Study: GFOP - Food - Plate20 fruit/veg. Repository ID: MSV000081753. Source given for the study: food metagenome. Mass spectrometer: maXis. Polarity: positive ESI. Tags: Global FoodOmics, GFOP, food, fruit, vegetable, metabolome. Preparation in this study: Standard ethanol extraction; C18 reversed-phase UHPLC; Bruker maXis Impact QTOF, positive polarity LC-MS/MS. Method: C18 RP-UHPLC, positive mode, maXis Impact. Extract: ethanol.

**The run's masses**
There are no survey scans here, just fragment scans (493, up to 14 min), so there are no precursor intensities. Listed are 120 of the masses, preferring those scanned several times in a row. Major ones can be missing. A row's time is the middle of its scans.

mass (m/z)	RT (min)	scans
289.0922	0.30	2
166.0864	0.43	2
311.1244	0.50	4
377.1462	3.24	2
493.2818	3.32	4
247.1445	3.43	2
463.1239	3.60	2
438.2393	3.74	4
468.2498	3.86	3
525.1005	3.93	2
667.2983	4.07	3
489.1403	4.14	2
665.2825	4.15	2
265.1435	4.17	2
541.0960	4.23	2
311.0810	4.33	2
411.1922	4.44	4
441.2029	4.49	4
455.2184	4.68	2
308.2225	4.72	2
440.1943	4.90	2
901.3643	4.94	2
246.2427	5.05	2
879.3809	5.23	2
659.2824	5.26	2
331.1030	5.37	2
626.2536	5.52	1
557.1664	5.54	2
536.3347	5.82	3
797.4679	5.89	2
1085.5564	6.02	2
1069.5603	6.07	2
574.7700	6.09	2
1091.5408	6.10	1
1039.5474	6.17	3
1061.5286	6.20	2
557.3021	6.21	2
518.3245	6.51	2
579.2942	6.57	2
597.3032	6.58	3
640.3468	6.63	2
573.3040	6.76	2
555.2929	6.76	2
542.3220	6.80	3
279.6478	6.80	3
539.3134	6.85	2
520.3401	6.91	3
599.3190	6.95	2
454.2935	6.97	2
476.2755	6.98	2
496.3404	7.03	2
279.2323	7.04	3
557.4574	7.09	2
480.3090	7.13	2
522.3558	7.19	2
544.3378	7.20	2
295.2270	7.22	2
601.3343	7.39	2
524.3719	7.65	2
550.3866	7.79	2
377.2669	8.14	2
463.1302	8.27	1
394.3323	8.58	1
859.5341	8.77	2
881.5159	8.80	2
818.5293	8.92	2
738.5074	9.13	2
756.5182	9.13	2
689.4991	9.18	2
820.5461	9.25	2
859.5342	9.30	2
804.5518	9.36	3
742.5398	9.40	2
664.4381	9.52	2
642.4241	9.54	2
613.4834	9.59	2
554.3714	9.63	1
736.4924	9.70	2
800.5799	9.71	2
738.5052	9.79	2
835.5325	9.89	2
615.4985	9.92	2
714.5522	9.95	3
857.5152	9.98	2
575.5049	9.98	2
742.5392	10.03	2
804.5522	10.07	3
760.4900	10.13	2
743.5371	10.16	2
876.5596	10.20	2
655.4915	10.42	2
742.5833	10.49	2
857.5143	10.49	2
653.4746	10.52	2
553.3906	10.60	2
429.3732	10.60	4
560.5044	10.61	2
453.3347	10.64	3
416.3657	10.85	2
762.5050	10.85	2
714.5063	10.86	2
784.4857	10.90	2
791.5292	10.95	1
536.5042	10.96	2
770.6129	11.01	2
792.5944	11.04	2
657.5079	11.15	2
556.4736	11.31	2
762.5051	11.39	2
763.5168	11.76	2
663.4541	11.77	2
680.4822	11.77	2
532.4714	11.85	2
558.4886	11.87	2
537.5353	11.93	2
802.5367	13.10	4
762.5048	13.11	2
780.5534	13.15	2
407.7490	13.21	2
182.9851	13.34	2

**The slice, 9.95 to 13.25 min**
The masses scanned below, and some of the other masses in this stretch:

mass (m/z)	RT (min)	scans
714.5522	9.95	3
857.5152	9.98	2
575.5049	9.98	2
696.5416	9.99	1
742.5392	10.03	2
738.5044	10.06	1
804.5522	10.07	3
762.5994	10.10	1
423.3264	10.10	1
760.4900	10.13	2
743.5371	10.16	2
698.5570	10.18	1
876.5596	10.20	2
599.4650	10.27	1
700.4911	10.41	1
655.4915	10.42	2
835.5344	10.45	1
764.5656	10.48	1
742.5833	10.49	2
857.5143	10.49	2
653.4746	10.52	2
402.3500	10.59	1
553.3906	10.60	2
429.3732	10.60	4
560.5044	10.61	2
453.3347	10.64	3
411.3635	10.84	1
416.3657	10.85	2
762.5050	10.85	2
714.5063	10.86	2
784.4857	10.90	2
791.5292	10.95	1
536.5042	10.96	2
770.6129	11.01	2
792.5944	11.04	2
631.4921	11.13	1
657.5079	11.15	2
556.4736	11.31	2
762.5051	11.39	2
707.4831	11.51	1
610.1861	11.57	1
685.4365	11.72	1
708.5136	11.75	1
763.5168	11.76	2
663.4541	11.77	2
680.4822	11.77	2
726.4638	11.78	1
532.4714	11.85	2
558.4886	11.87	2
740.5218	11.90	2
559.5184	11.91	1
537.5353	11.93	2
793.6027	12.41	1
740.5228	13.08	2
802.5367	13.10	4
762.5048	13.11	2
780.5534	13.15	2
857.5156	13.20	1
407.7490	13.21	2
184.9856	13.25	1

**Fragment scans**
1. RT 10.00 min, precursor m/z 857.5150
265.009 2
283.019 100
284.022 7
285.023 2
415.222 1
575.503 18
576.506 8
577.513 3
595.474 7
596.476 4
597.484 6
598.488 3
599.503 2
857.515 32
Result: Ion C43H79NaO13P+, likely [M+Na]+ of C43H79O13P; structure open. Estimated probability 0.99.
Fragment ions:
  283.019 = C6H13NaO9P+
  857.515 = C43H79NaO13P+ (precursor)

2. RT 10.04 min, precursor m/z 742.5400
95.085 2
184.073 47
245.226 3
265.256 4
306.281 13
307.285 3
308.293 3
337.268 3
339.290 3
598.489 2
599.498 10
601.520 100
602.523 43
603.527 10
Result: Ion formula C41H77NO8P+; adduct and structure open. Estimated probability 0.99.
Fragment ions:
  184.073 = C5H15NO4P+
  601.520 = C39H69O4+

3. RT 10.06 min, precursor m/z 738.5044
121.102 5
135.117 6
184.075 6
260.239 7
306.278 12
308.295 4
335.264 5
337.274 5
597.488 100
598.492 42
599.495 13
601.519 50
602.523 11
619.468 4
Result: Ion formula C41H73NO8P+; adduct and structure open. Estimated probability 0.99.
Fragment ions:
  121.102 = C9H13+
  135.117 = C10H15+
  184.075 = C12H10NO+
  306.278 = C20H36NO+
  308.295 = C20H38NO+
  337.274 = C21H37O3+
  597.488 = C39H65O4+
  601.519 = C39H69O4+

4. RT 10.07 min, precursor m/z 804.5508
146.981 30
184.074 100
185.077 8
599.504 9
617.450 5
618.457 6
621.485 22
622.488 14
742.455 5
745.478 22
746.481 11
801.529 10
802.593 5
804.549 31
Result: Ion formula C44H80NNaO8P+; adduct and structure open. Estimated probability 0.98.
Fragment ions:
  146.981 = C2H5NaO4P+
  599.504 = C39H67O4+
  745.478 = C41H71NaO8P+ (C3H9N lost)
  804.549 = C44H80NNaO8P+ (precursor)

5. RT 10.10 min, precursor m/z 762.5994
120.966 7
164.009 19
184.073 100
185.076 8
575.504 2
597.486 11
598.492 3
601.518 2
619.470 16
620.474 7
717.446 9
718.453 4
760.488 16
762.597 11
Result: Level 3: PC 34:0 | C42H84NO8P | [M+H]+. Sum composition; the individual chains are not resolved.
Fragment ions:
  184.073 = C5H15NO4P+
  619.470 = C34H68O7P+
  762.597 = C42H85NO8P+ (precursor)

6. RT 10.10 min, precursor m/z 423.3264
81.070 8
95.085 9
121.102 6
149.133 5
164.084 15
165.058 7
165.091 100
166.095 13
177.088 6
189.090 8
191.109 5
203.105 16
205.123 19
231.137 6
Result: Best ion formula, uncertain: C29H43O2+. Estimated probability 0.69. Likely class: Prenol lipids.
Possible structures (probability):
  Vatiquinone, CC(C)=CCCC(C)=CCCC(C)=CCCC(C)(O)CCC1=C(C)C(=O)C(C)=C(C)C1=O as [M+H-H2O]+, p=0.07
  CC(C=CC1C(C)CCCC1(C)C)=CC=CC1(C)CCc2c(C)c(O)c(C)c(C)c2O1 as [M+H]+, p=0.06
  CC(C)=CCCC(C)=CCCC(C)=CC=CC1(C)CCc2c(C)c(O)c(C)c(C)c2O1 as [M+H]+ (in silico), p=0.04
  something else, p=0.83
Fragment ions:
  81.070 = C6H9+
  95.085 = C7H11+
  149.133 = C11H17+
  164.084 = C10H12O2+•
  165.091 = C10H13O2+
  231.137 = C15H19O2+

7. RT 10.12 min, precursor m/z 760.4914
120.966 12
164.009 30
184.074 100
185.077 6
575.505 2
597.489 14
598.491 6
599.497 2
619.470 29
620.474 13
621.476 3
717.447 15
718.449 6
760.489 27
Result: Ion formula C41H72NNaO8P+; adduct and structure open. Estimated probability 0.98.
Fragment ions:
  164.009 = C2H8NNaO4P+
  597.489 = C39H65O4+
  717.447 = C39H67NaO8P+ (C2H5N lost)
  760.489 = C41H72NNaO8P+ (precursor)

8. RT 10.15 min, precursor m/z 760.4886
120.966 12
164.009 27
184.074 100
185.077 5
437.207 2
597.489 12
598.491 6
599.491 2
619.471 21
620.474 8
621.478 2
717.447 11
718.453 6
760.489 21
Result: Ion formula C41H72NNaO8P+; adduct and structure open. Estimated probability 0.98.
Fragment ions:
  164.009 = C2H8NNaO4P+
  597.489 = C39H65O4+
  717.447 = C39H67NaO8P+ (C2H5N lost)
  760.489 = C41H72NNaO8P+ (precursor)

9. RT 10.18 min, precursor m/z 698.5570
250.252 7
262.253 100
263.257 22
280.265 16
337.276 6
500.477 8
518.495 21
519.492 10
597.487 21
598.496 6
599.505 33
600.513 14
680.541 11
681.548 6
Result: Ion C40H76NO8+, likely [M+H]+ of C40H75NO8; structure open. Estimated probability 0.96. Likely class: Sphingolipids.
Fragment ions:
  250.252 = C17H32N+
  262.253 = C18H32N+
  280.265 = C18H34NO+
  518.495 = C34H64NO2+
  519.492 = C38H63+
  597.487 = C39H65O4+
  599.505 = C39H67O4+
  600.513 = C39H68O4+•

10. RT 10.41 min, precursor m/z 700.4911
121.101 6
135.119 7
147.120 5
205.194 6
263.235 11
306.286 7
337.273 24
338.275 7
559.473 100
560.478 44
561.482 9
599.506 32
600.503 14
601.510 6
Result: PE 33:3, C38H70NO8P, [M+H]+; phosphatidylethanolamine by its class-specific fragments.
Fragment ions:
  121.101 = C9H13+
  337.273 = C21H37O3+
  559.473 = C36H63O4+

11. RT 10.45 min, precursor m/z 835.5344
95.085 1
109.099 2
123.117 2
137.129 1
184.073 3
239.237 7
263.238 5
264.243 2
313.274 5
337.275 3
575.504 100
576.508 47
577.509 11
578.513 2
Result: Tentatively the lipid PI 34:2 (C43H79O13P, [M+H]+). Estimated probability 0.55.
Fragment ions:
  239.237 = C16H31O+
  313.274 = C19H37O3+
  575.504 = C37H67O4+

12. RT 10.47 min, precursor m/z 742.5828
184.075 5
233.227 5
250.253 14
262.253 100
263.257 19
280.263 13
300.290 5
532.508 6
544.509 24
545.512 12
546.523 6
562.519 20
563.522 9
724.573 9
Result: Ion C42H80NO9+, likely [M+H]+ of C42H79NO9; structure open. Estimated probability 1.00. Likely class: Sphingolipids.
Fragment ions:
  184.075 = C12H10NO+
  250.253 = C17H32N+
  262.253 = C18H32N+
  280.263 = C18H34NO+
  300.290 = C18H38NO2+
  532.508 = C35H66NO2+
  544.509 = C36H66NO2+
  546.523 = C36H68NO2+
  562.519 = C36H68NO3+
  724.573 = C42H78NO8+ (H2O lost)

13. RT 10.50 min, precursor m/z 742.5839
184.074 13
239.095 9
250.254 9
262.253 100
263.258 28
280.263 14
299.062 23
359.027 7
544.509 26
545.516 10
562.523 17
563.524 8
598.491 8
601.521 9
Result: Ion C42H80NO9+, likely [M+H]+ of C42H79NO9; structure open. Estimated probability 0.97.
Fragment ions:
  262.253 = C18H32N+
  280.263 = C18H34NO+
  544.509 = C36H66NO2+
  601.521 = C39H69O4+

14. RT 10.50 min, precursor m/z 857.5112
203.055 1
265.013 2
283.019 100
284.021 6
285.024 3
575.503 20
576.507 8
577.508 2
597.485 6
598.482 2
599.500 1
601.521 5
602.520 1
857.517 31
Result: Comes out with scan 11, and together they fit one molecule, C43H79O13P, as [M+H]+ there and [M+Na]+ here. That would make the ion C43H79NaO13P+.
Fragment ions:
  283.019 = C6H13NaO9P+
  601.521 = C39H69O4+
  857.517 = C43H79NaO13P+ (precursor)

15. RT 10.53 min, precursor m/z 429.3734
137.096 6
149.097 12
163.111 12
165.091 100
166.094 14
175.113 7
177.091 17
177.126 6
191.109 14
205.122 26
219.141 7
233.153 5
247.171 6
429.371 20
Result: Ion formula C29H49O2+; adduct and structure open. Estimated probability 0.98.
Possible structures for C29H48O2 [M+H]+ (probability):
  Cc1c(C)c2c(c(C)c1O)CCC(C)(C=CCC(C)CCCC(C)CCCC(C)C)O2, p=0.26
  something else, p=0.74
Fragment ions:
  137.096 = C9H13O+
  149.097 = C10H13O+
  163.111 = C11H15O+
  165.091 = C10H13O2+
  177.091 = C11H13O2+
  205.122 = C13H17O2+
  233.153 = C15H21O2+
  429.371 = C29H49O2+ (precursor)

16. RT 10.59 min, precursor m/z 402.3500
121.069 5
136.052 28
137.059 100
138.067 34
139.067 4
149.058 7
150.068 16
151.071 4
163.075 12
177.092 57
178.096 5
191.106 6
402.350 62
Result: Candidate ion formulas, none certain: C23H49NO2P+, score 0.15.

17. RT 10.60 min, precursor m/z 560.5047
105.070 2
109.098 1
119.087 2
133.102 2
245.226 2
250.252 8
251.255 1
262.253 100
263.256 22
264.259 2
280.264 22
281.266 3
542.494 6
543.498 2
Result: Tentatively the lipid Cer 36:4;O2 (C36H65NO3, [M+H]+). Estimated probability 0.51.
Fragment ions:
  250.252 = C17H32N+
  262.253 = C18H32N+
  280.264 = C18H34NO+
  542.494 = C36H64NO2+ (H2O lost)

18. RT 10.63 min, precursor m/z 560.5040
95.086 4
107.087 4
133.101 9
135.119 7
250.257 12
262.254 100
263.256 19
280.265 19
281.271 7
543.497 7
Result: Ion C36H66NO3+, likely [M+H]+ of C36H65NO3; structure open. Estimated probability 0.96.
Fragment ions:
  95.086 = C7H11+
  133.101 = C10H13+
  262.254 = C18H32N+
  280.265 = C18H34NO+

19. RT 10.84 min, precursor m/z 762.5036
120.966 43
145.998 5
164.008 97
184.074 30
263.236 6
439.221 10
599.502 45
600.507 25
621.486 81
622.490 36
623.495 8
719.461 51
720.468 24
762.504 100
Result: Ion formula C41H74NNaO8P+; adduct and structure open. Estimated probability 0.95.
Fragment ions:
  145.998 = C2H6NNaO3P+
  164.008 = C2H8NNaO4P+
  263.236 = C18H31O+
  439.221 = C21H37NaO6P+
  719.461 = C39H69NaO8P+ (C2H5N lost)
  720.468 = C39H70NaO8P+•
  762.504 = C41H74NNaO8P+ (precursor)

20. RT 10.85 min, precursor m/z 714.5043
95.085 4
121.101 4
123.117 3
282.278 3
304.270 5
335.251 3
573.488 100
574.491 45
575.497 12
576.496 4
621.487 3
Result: [M+H]+ of PE 34:3, C39H72NO8P (rule-based lipid annotation).
Fragment ions:
  573.488 = C37H65O4+

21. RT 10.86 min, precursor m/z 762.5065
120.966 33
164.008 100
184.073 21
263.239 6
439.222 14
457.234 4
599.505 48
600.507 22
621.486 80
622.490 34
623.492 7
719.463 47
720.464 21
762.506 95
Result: Ion formula C41H74NNaO8P+; adduct and structure open. Estimated probability 0.95.
Fragment ions:
  164.008 = C2H8NNaO4P+
  439.222 = C21H37NaO6P+
  599.505 = C39H67O4+
  719.463 = C39H69NaO8P+ (C2H5N lost)
  762.506 = C41H74NNaO8P+ (precursor)

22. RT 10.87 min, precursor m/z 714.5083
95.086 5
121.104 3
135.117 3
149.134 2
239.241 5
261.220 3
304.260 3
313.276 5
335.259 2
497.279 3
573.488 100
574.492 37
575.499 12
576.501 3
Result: Fragments are those of a phosphatidylethanolamine. Mass fits PE 34:3, C39H72NO8P, as [M+H]+. Only the total of carbons and double bonds is known.
Fragment ions:
  95.086 = C7H11+
  573.488 = C37H65O4+

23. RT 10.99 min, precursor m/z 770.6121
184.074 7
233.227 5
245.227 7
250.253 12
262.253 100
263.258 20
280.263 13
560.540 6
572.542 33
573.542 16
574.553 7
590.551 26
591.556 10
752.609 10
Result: [M+H]+ of HexCer 38:2;O3, C44H83NO9. Estimated probability 0.99.
Fragment ions:
  233.227 = C17H29+
  245.227 = C18H29+
  250.253 = C17H32N+
  262.253 = C18H32N+
  280.263 = C18H34NO+
  560.540 = C37H70NO2+
  572.542 = C38H70NO2+
  574.553 = C38H72NO2+
  590.551 = C38H72NO3+

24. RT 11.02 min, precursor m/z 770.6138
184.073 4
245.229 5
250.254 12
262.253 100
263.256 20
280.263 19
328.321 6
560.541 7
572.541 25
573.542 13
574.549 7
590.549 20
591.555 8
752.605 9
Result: [M+H]+ of HexCer 38:2;O3, C44H83NO9. Estimated probability 0.99.
Fragment ions:
  250.254 = C17H32N+
  262.253 = C18H32N+
  280.263 = C18H34NO+
  328.321 = C20H42NO2+
  560.541 = C37H70NO2+
  572.541 = C38H70NO2+
  590.549 = C38H72NO3+
  752.605 = C44H82NO8+ (H2O lost)

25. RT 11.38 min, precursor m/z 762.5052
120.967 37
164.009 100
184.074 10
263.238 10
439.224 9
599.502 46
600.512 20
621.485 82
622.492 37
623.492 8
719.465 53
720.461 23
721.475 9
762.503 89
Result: Ion formula C41H74NNaO8P+; adduct and structure open. Estimated probability 0.95.
Fragment ions:
  164.009 = C2H8NNaO4P+
  263.238 = C18H31O+
  439.224 = C23H36O6P+
  621.485 = C39H66NaO4+
  622.492 = C35H70NNaO4P+
  719.465 = C39H69NaO8P+ (C2H5N lost)
  721.475 = C39H71NaO8P+ (C2H3N lost)
  762.503 = C41H74NNaO8P+ (precursor)

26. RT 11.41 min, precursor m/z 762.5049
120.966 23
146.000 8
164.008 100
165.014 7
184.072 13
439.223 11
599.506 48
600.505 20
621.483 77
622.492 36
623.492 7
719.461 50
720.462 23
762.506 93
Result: Ion formula C41H74NNaO8P+; adduct and structure open. Estimated probability 0.95.
Fragment ions:
  146.000 = C4H5NO3P+
  164.008 = C2H8NNaO4P+
  599.506 = C39H67O4+
  621.483 = C39H66NaO4+
  622.492 = C35H70NNaO4P+
  719.461 = C39H69NaO8P+ (C2H5N lost)
  762.506 = C41H74NNaO8P+ (precursor)

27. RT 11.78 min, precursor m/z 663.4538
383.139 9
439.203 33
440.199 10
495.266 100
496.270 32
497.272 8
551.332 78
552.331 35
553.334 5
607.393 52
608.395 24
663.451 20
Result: Putatively Tris(2,4-di-tert-butylphenyl)phosphate (C42H63O4P, [M+H]+): CC(C)(C)c1ccc(OP(=O)(Oc2ccc(C(C)(C)C)cc2C(C)(C)C)Oc2ccc(C(C)(C)C)cc2C(C)(C)C)c(C(C)(C)C)c1.
Fragment ions:
  383.139 = C22H24O4P+
  439.203 = C26H32O4P+
  495.266 = C30H40O4P+
  607.393 = C38H56O4P+ (C4H8 lost)
  663.451 = C42H64O4P+ (precursor)

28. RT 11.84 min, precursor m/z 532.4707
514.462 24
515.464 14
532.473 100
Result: Ion formula C34H62NO3+; adduct and structure open. Estimated probability 0.96.
Fragment ions:
  514.462 = C34H60NO2+ (H2O lost)
  532.473 = C34H62NO3+ (precursor)

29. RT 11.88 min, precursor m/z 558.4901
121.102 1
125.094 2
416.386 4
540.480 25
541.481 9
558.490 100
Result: Precursor loses H2O to 540.480. By mass alone: 121.102 C9H13+.

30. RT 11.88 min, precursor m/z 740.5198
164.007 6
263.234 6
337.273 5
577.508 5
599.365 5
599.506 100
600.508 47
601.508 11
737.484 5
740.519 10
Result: [M+H]+ of PE 36:4, C41H74NO8P (rule-based lipid annotation).
Fragment ions:
  337.273 = C21H37O3+
  599.506 = C39H67O4+
  740.519 = C41H75NO8P+ (precursor)

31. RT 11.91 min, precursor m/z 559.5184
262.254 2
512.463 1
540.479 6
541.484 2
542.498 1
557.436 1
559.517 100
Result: Ion formula C34H68N2NaO2+; adduct and structure open. This ion alone may not settle the call.

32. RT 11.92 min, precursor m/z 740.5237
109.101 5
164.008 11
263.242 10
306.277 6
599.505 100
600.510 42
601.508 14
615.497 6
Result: PE 36:4, C41H74NO8P, [M+H]+; phosphatidylethanolamine by its class-specific fragments.
Fragment ions:
  109.101 = C8H13+
  599.505 = C39H67O4+
  615.497 = C39H67O5+

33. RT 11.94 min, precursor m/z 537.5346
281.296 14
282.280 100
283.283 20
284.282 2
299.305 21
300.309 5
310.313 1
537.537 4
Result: [M+H]+ of C34H68N2O2; a weak lead is N-[2-(hexadecanoylamino)ethyl]hexadecanamide, CCCCCCCCCCCCCCCC(=O)NCCNC(=O)CCCCCCCCCCCCCCC or something close to it. Estimated probability 0.68.
Fragment ions:
  281.296 = C18H37N2+
  282.280 = C18H36NO+
  299.305 = C18H39N2O+
  537.537 = C34H69N2O2+ (precursor)

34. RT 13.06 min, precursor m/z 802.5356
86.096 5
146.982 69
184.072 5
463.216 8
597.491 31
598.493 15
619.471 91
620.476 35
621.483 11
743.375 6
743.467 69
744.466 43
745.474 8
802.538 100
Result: [M+Na]+ of PC 36:5, C44H78NO8P. Estimated probability 0.98.
Fragment ions:
  86.096 = C5H12N+
  146.982 = C2H5NaO4P+
  802.538 = C44H78NNaO8P+ (precursor)

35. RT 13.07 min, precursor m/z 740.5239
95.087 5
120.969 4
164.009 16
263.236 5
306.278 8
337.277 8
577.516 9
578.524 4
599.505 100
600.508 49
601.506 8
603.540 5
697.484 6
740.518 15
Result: Ion formula C41H75NO8P+; adduct and structure open. Estimated probability 1.00.
Fragment ions:
  263.236 = C18H31O+
  577.516 = C37H69O4+
  599.505 = C39H67O4+
  740.518 = C41H75NO8P+ (precursor)

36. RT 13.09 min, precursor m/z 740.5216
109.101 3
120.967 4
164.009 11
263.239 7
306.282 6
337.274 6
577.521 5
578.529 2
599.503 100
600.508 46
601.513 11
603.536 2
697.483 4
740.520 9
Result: Fragments are those of a phosphatidylethanolamine. Mass fits PE 36:4, C41H74NO8P, as [M+H]+.
Fragment ions:
  337.274 = C21H37O3+
  599.503 = C39H67O4+
  697.483 = C39H70O8P+ (C2H5N lost)
  740.520 = C41H75NO8P+ (precursor)

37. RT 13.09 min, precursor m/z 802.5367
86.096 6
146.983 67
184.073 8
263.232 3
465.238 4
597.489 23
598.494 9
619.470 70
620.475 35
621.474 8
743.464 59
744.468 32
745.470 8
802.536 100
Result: [M+Na]+ of PC 36:5, C44H78NO8P. Estimated probability 0.98.
Fragment ions:
  86.096 = C5H12N+
  146.983 = C2H5NaO4P+
  597.489 = C39H65O4+
  743.464 = C41H69NaO8P+ (C3H9N lost)
  744.468 = C41H70NaO8P+•
  802.536 = C44H78NNaO8P+ (precursor)

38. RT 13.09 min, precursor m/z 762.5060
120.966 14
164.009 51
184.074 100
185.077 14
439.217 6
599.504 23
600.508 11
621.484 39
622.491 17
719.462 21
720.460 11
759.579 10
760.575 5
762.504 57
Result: Ion formula C41H74NNaO8P+; adduct and structure open. Estimated probability 0.95.
Fragment ions:
  164.009 = C2H8NNaO4P+
  599.504 = C39H67O4+
  621.484 = C39H66NaO4+
  719.462 = C39H69NaO8P+ (C2H5N lost)
  720.460 = C38H68NNaO8P+ (C3H6 lost)
  762.504 = C41H74NNaO8P+ (precursor)

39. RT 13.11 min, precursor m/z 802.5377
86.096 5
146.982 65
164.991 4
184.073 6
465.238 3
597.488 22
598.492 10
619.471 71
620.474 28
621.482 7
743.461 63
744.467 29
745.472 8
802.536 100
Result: [M+Na]+ of PC 36:5, C44H78NO8P. Estimated probability 0.98.
Fragment ions:
  86.096 = C5H12N+
  146.982 = C2H5NaO4P+
  164.991 = C2H7NaO5P+
  743.461 = C41H69NaO8P+ (C3H9N lost)
  802.536 = C44H78NNaO8P+ (precursor)

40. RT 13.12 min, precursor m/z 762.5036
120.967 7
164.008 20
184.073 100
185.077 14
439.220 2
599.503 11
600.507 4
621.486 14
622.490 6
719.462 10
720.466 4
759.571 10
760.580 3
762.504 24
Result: Best ion formula, uncertain: C41H74NNaO8P+. Estimated probability 0.74.
Fragment ions:
  164.008 = C2H8NNaO4P+
  719.462 = C39H69NaO8P+ (C2H5N lost)
  762.504 = C41H74NNaO8P+ (precursor)

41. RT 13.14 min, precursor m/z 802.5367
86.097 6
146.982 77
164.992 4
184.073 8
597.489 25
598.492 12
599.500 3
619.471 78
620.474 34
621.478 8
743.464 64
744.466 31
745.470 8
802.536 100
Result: [M+Na]+ of PC 36:5, C44H78NO8P. Estimated probability 0.98.
Fragment ions:
  86.097 = C5H12N+
  146.982 = C2H5NaO4P+
  164.992 = C2H7NaO5P+
  597.489 = C39H65O4+
  743.464 = C41H69NaO8P+ (C3H9N lost)
  802.536 = C44H78NNaO8P+ (precursor)

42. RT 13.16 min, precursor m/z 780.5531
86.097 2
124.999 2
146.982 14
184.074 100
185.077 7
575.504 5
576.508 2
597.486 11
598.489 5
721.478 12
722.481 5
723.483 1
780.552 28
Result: Elutes with scan 34, and together they fit one molecule, C44H78NO8P, as [M+Na]+ there and [M+H]+ here. From this scan alone: Best ion formula, uncertain: C42H80NNaO8P+. Estimated probability 0.62.
Fragment ions:
  146.982 = C2H5NaO4P+
  575.504 = C37H67O4+
  721.478 = C39H71NaO8P+ (C3H9N lost)
  780.552 = C42H80NNaO8P+ (precursor)

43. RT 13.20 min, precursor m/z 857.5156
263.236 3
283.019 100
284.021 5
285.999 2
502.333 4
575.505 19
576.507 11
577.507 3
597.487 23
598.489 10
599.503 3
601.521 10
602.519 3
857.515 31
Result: Ion C43H79NaO13P+, likely [M+Na]+ of C43H79O13P; structure open. Estimated probability 0.97. Likely class: Glycerophospholipids.
Fragment ions:
  283.019 = C6H13NaO9P+
  575.505 = C37H67O4+
  601.521 = C39H69O4+
  857.515 = C43H79NaO13P+ (precursor)

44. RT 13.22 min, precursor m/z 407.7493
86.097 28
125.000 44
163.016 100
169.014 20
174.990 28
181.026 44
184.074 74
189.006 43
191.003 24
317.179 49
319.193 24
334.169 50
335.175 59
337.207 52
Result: By mass alone: 86.097 C5H12N+.

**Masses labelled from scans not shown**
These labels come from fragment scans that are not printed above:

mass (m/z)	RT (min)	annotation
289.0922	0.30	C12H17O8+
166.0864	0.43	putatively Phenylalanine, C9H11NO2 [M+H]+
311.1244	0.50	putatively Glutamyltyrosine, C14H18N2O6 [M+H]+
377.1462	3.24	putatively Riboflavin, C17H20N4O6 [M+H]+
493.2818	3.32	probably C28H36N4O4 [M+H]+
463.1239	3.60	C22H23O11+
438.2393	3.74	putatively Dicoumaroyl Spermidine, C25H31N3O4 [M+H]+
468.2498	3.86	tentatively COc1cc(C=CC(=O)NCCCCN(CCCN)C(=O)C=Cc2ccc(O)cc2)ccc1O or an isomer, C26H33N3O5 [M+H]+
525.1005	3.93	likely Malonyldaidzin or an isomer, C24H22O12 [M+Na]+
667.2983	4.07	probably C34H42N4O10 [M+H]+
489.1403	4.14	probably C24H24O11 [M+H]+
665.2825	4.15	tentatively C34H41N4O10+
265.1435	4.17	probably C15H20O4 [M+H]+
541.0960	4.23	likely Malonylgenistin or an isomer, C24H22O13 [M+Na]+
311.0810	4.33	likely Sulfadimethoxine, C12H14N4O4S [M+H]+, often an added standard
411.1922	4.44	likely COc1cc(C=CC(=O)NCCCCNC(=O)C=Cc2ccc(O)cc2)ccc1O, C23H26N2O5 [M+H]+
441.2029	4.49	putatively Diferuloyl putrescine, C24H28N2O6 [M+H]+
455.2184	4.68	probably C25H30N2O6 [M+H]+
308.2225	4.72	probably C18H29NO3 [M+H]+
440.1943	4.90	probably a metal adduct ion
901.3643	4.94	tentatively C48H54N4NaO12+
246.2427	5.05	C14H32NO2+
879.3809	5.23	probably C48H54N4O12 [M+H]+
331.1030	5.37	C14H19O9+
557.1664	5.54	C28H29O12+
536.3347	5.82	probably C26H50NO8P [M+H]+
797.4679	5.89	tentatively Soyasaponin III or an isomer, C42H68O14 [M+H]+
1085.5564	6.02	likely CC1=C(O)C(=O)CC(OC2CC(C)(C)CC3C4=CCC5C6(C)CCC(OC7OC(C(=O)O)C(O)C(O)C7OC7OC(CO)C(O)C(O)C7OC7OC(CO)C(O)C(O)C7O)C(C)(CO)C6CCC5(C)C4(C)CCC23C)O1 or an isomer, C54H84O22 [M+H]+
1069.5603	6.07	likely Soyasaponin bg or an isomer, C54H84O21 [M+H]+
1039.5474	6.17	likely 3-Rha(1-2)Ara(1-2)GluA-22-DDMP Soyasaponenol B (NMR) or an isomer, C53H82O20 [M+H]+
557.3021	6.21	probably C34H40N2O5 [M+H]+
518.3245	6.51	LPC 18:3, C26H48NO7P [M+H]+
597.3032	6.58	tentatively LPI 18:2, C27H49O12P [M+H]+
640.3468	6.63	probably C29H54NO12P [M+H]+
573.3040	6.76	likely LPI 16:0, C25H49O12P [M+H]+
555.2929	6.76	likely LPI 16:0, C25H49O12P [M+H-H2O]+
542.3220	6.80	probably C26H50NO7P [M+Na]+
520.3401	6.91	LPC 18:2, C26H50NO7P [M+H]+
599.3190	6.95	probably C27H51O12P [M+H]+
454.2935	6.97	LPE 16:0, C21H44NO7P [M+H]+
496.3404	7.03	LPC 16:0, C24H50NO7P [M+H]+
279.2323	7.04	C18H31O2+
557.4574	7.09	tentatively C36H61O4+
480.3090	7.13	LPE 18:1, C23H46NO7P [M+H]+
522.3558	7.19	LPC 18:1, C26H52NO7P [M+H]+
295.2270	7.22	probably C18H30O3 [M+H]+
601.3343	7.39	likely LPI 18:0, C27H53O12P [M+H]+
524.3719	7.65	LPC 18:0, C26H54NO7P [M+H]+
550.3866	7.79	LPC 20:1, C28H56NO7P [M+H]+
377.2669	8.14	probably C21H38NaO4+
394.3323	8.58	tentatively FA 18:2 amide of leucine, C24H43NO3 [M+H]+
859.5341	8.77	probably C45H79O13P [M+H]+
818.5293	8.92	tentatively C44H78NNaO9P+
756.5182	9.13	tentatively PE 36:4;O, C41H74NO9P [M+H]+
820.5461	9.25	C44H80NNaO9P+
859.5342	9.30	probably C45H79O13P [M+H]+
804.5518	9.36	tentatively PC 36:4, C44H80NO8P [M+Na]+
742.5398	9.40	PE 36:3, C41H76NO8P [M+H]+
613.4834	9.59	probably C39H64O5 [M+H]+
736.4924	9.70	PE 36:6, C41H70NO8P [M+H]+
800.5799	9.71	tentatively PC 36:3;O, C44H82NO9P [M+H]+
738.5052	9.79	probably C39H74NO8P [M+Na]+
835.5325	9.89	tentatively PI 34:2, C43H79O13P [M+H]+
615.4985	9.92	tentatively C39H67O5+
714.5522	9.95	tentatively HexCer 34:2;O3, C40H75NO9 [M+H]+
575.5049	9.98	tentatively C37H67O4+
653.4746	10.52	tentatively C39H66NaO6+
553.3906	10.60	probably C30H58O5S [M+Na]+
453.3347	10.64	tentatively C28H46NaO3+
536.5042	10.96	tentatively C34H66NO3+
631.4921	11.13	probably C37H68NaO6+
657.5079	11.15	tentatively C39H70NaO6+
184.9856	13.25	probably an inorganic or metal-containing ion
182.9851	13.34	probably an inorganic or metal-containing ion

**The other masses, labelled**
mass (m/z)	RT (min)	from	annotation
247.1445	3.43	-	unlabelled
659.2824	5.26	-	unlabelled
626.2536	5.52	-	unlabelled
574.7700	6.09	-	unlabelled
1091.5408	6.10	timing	probably [M+Na]+ of the molecule that gives 1069.5603 (likely Soyasaponin bg or an isomer)
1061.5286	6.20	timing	probably [M+Na]+ of the molecule that gives 1039.5474 (C53H82O20)
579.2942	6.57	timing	probably [M+H-H2O]+ of the molecule that gives 597.3032 (tentatively LPI 18:2)
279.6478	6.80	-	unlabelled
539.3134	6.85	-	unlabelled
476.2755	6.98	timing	probably [M+Na]+ of the molecule that gives 454.2935 (LPE 16:0)
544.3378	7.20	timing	probably [M+Na]+ of the molecule that gives 522.3558 (LPC 18:1)
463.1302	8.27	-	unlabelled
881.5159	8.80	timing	probably [M+Na]+ of the molecule that gives 859.5341 (C45H79O13P)
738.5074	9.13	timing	probably [M+H-H2O]+ of the molecule that gives 756.5182 (tentatively PE 36:4;O)
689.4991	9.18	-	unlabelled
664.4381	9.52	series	likely an ethoxylated polymer, one of a series with steps of C2H4O
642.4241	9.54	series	likely an ethoxylated polymer, one of a series with steps of C2H4O
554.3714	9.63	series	likely an ethoxylated polymer, one of a series with steps of C2H4O
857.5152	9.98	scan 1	probably C43H79O13P [M+Na]+
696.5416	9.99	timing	probably [M+H-H2O]+ of the molecule that gives 714.5522 (tentatively HexCer 34:2;O3)
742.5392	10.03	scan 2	C41H77NO8P+
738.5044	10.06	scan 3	C41H73NO8P+
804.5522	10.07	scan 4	C44H80NNaO8P+
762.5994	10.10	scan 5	PC 34:0, C42H84NO8P [M+H]+
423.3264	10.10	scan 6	tentatively C29H43O2+
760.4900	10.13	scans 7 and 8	C41H72NNaO8P+
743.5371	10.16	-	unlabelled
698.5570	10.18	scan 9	probably C40H75NO8 [M+H]+
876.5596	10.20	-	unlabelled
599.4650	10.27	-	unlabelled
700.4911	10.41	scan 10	PE 33:3, C38H70NO8P [M+H]+
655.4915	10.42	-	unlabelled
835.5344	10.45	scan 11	tentatively PI 34:2, C43H79O13P [M+H]+
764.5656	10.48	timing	probably [M+Na]+ of the molecule that gives 742.5833 (C42H79NO9)
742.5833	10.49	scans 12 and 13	probably C42H79NO9 [M+H]+
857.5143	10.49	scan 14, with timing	probably [M+Na]+ of the molecule that gives 835.5344 (tentatively PI 34:2)
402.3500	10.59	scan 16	unlabelled
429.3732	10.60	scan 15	C29H49O2+
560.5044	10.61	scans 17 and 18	tentatively Cer 36:4;O2, C36H65NO3 [M+H]+
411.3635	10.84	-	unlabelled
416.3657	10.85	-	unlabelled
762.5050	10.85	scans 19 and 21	C41H74NNaO8P+
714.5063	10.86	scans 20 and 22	PE 34:3, C39H72NO8P [M+H]+
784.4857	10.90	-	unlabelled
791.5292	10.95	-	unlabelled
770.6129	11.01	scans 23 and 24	HexCer 38:2;O3, C44H83NO9 [M+H]+
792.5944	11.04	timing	probably [M+Na]+ of the molecule that gives 770.6129 (HexCer 38:2;O3)
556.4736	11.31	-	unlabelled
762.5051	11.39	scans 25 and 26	C41H74NNaO8P+
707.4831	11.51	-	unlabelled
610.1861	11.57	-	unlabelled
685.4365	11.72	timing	probably [M+Na]+ of the molecule that gives 663.4541 (putatively Tris(2,4-di-tert-butylphenyl)phosphate), usually a lab contaminant
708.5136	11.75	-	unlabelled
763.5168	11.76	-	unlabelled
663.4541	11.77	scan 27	putatively Tris(2,4-di-tert-butylphenyl)phosphate, C42H63O4P [M+H]+, usually a lab contaminant
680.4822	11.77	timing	probably [M+NH4]+ of the molecule that gives 663.4541 (putatively Tris(2,4-di-tert-butylphenyl)phosphate), usually a lab contaminant
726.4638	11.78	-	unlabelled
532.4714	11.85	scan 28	C34H62NO3+
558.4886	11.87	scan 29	unlabelled
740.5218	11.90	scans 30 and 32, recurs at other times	PE 36:4, C41H74NO8P [M+H]+ (perhaps background, or a peak's tail)
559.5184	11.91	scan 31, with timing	probably [M+Na]+ of the molecule that gives 537.5353 (tentatively N-[2-(hexadecanoylamino)ethyl]hexadecanamide or an isomer), usually a lab contaminant
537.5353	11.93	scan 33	tentatively N-[2-(hexadecanoylamino)ethyl]hexadecanamide or an isomer, C34H68N2O2 [M+H]+, usually a lab contaminant
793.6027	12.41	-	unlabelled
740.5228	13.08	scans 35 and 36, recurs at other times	PE 36:4, C41H74NO8P [M+H]+ (perhaps background, or a peak's tail)
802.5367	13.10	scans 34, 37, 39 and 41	PC 36:5, C44H78NO8P [M+Na]+
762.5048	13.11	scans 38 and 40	C41H74NNaO8P+
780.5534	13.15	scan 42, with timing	tentatively C42H80NNaO8P+, though it may just be [M+H]+ of the molecule that gives 802.5367 (PC 36:5)
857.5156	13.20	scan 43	probably C43H79O13P [M+Na]+
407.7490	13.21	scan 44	unlabelled

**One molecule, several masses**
- At 6.07 min, 2 masses probably come from one molecule, likely Soyasaponin bg or an isomer (C54H84O21): 1069.5603 [M+H]+ and 1091.5408 [M+Na]+.
- At 6.17 min, 2 masses probably come from one molecule, likely 3-Rha(1-2)Ara(1-2)GluA-22-DDMP Soyasaponenol B (NMR) or an isomer (C53H82O20): 1039.5474 [M+H]+ and 1061.5286 [M+Na]+.
- At 6.58 min, 2 masses probably come from one molecule, tentatively LPI 18:2 (C27H49O12P): 597.3032 [M+H]+ and 579.2942 [M+H-H2O]+.
- At 6.97 min, 2 masses probably come from one molecule, LPE 16:0 (C21H44NO7P): 454.2935 [M+H]+ and 476.2755 [M+Na]+.
- At 7.19 min, 2 masses probably come from one molecule, LPC 18:1 (C26H52NO7P): 522.3558 [M+H]+ and 544.3378 [M+Na]+.
- At 8.77 min, 2 masses probably come from one molecule, C45H79O13P: 859.5341 [M+H]+ and 881.5159 [M+Na]+.
- At 9.13 min, 2 masses probably come from one molecule, tentatively PE 36:4;O (C41H74NO9P): 756.5182 [M+H]+ and 738.5074 [M+H-H2O]+.
- At 9.95 min, 2 masses probably come from one molecule, tentatively HexCer 34:2;O3 (C40H75NO9): 714.5522 [M+H]+ and 696.5416 [M+H-H2O]+.
- At 10.45 min, 2 masses probably come from one molecule, tentatively PI 34:2 (C43H79O13P): 835.5344 [M+H]+ and 857.5143 [M+Na]+.
- At 10.49 min, 2 masses probably come from one molecule, C42H79NO9: 742.5833 [M+H]+ and 764.5656 [M+Na]+.
- At 11.01 min, 2 masses probably come from one molecule, HexCer 38:2;O3 (C44H83NO9): 770.6129 [M+H]+ and 792.5944 [M+Na]+.
- At 11.77 min, 3 masses probably come from one molecule, putatively Tris(2,4-di-tert-butylphenyl)phosphate (C42H63O4P), usually a lab contaminant: 663.4541 [M+H]+, 685.4365 [M+Na]+ and 680.4822 [M+NH4]+.
- At 11.93 min, 2 masses probably come from one molecule, tentatively N-[2-(hexadecanoylamino)ethyl]hexadecanamide or an isomer (C34H68N2O2), usually a lab contaminant: 537.5353 [M+H]+ and 559.5184 [M+Na]+.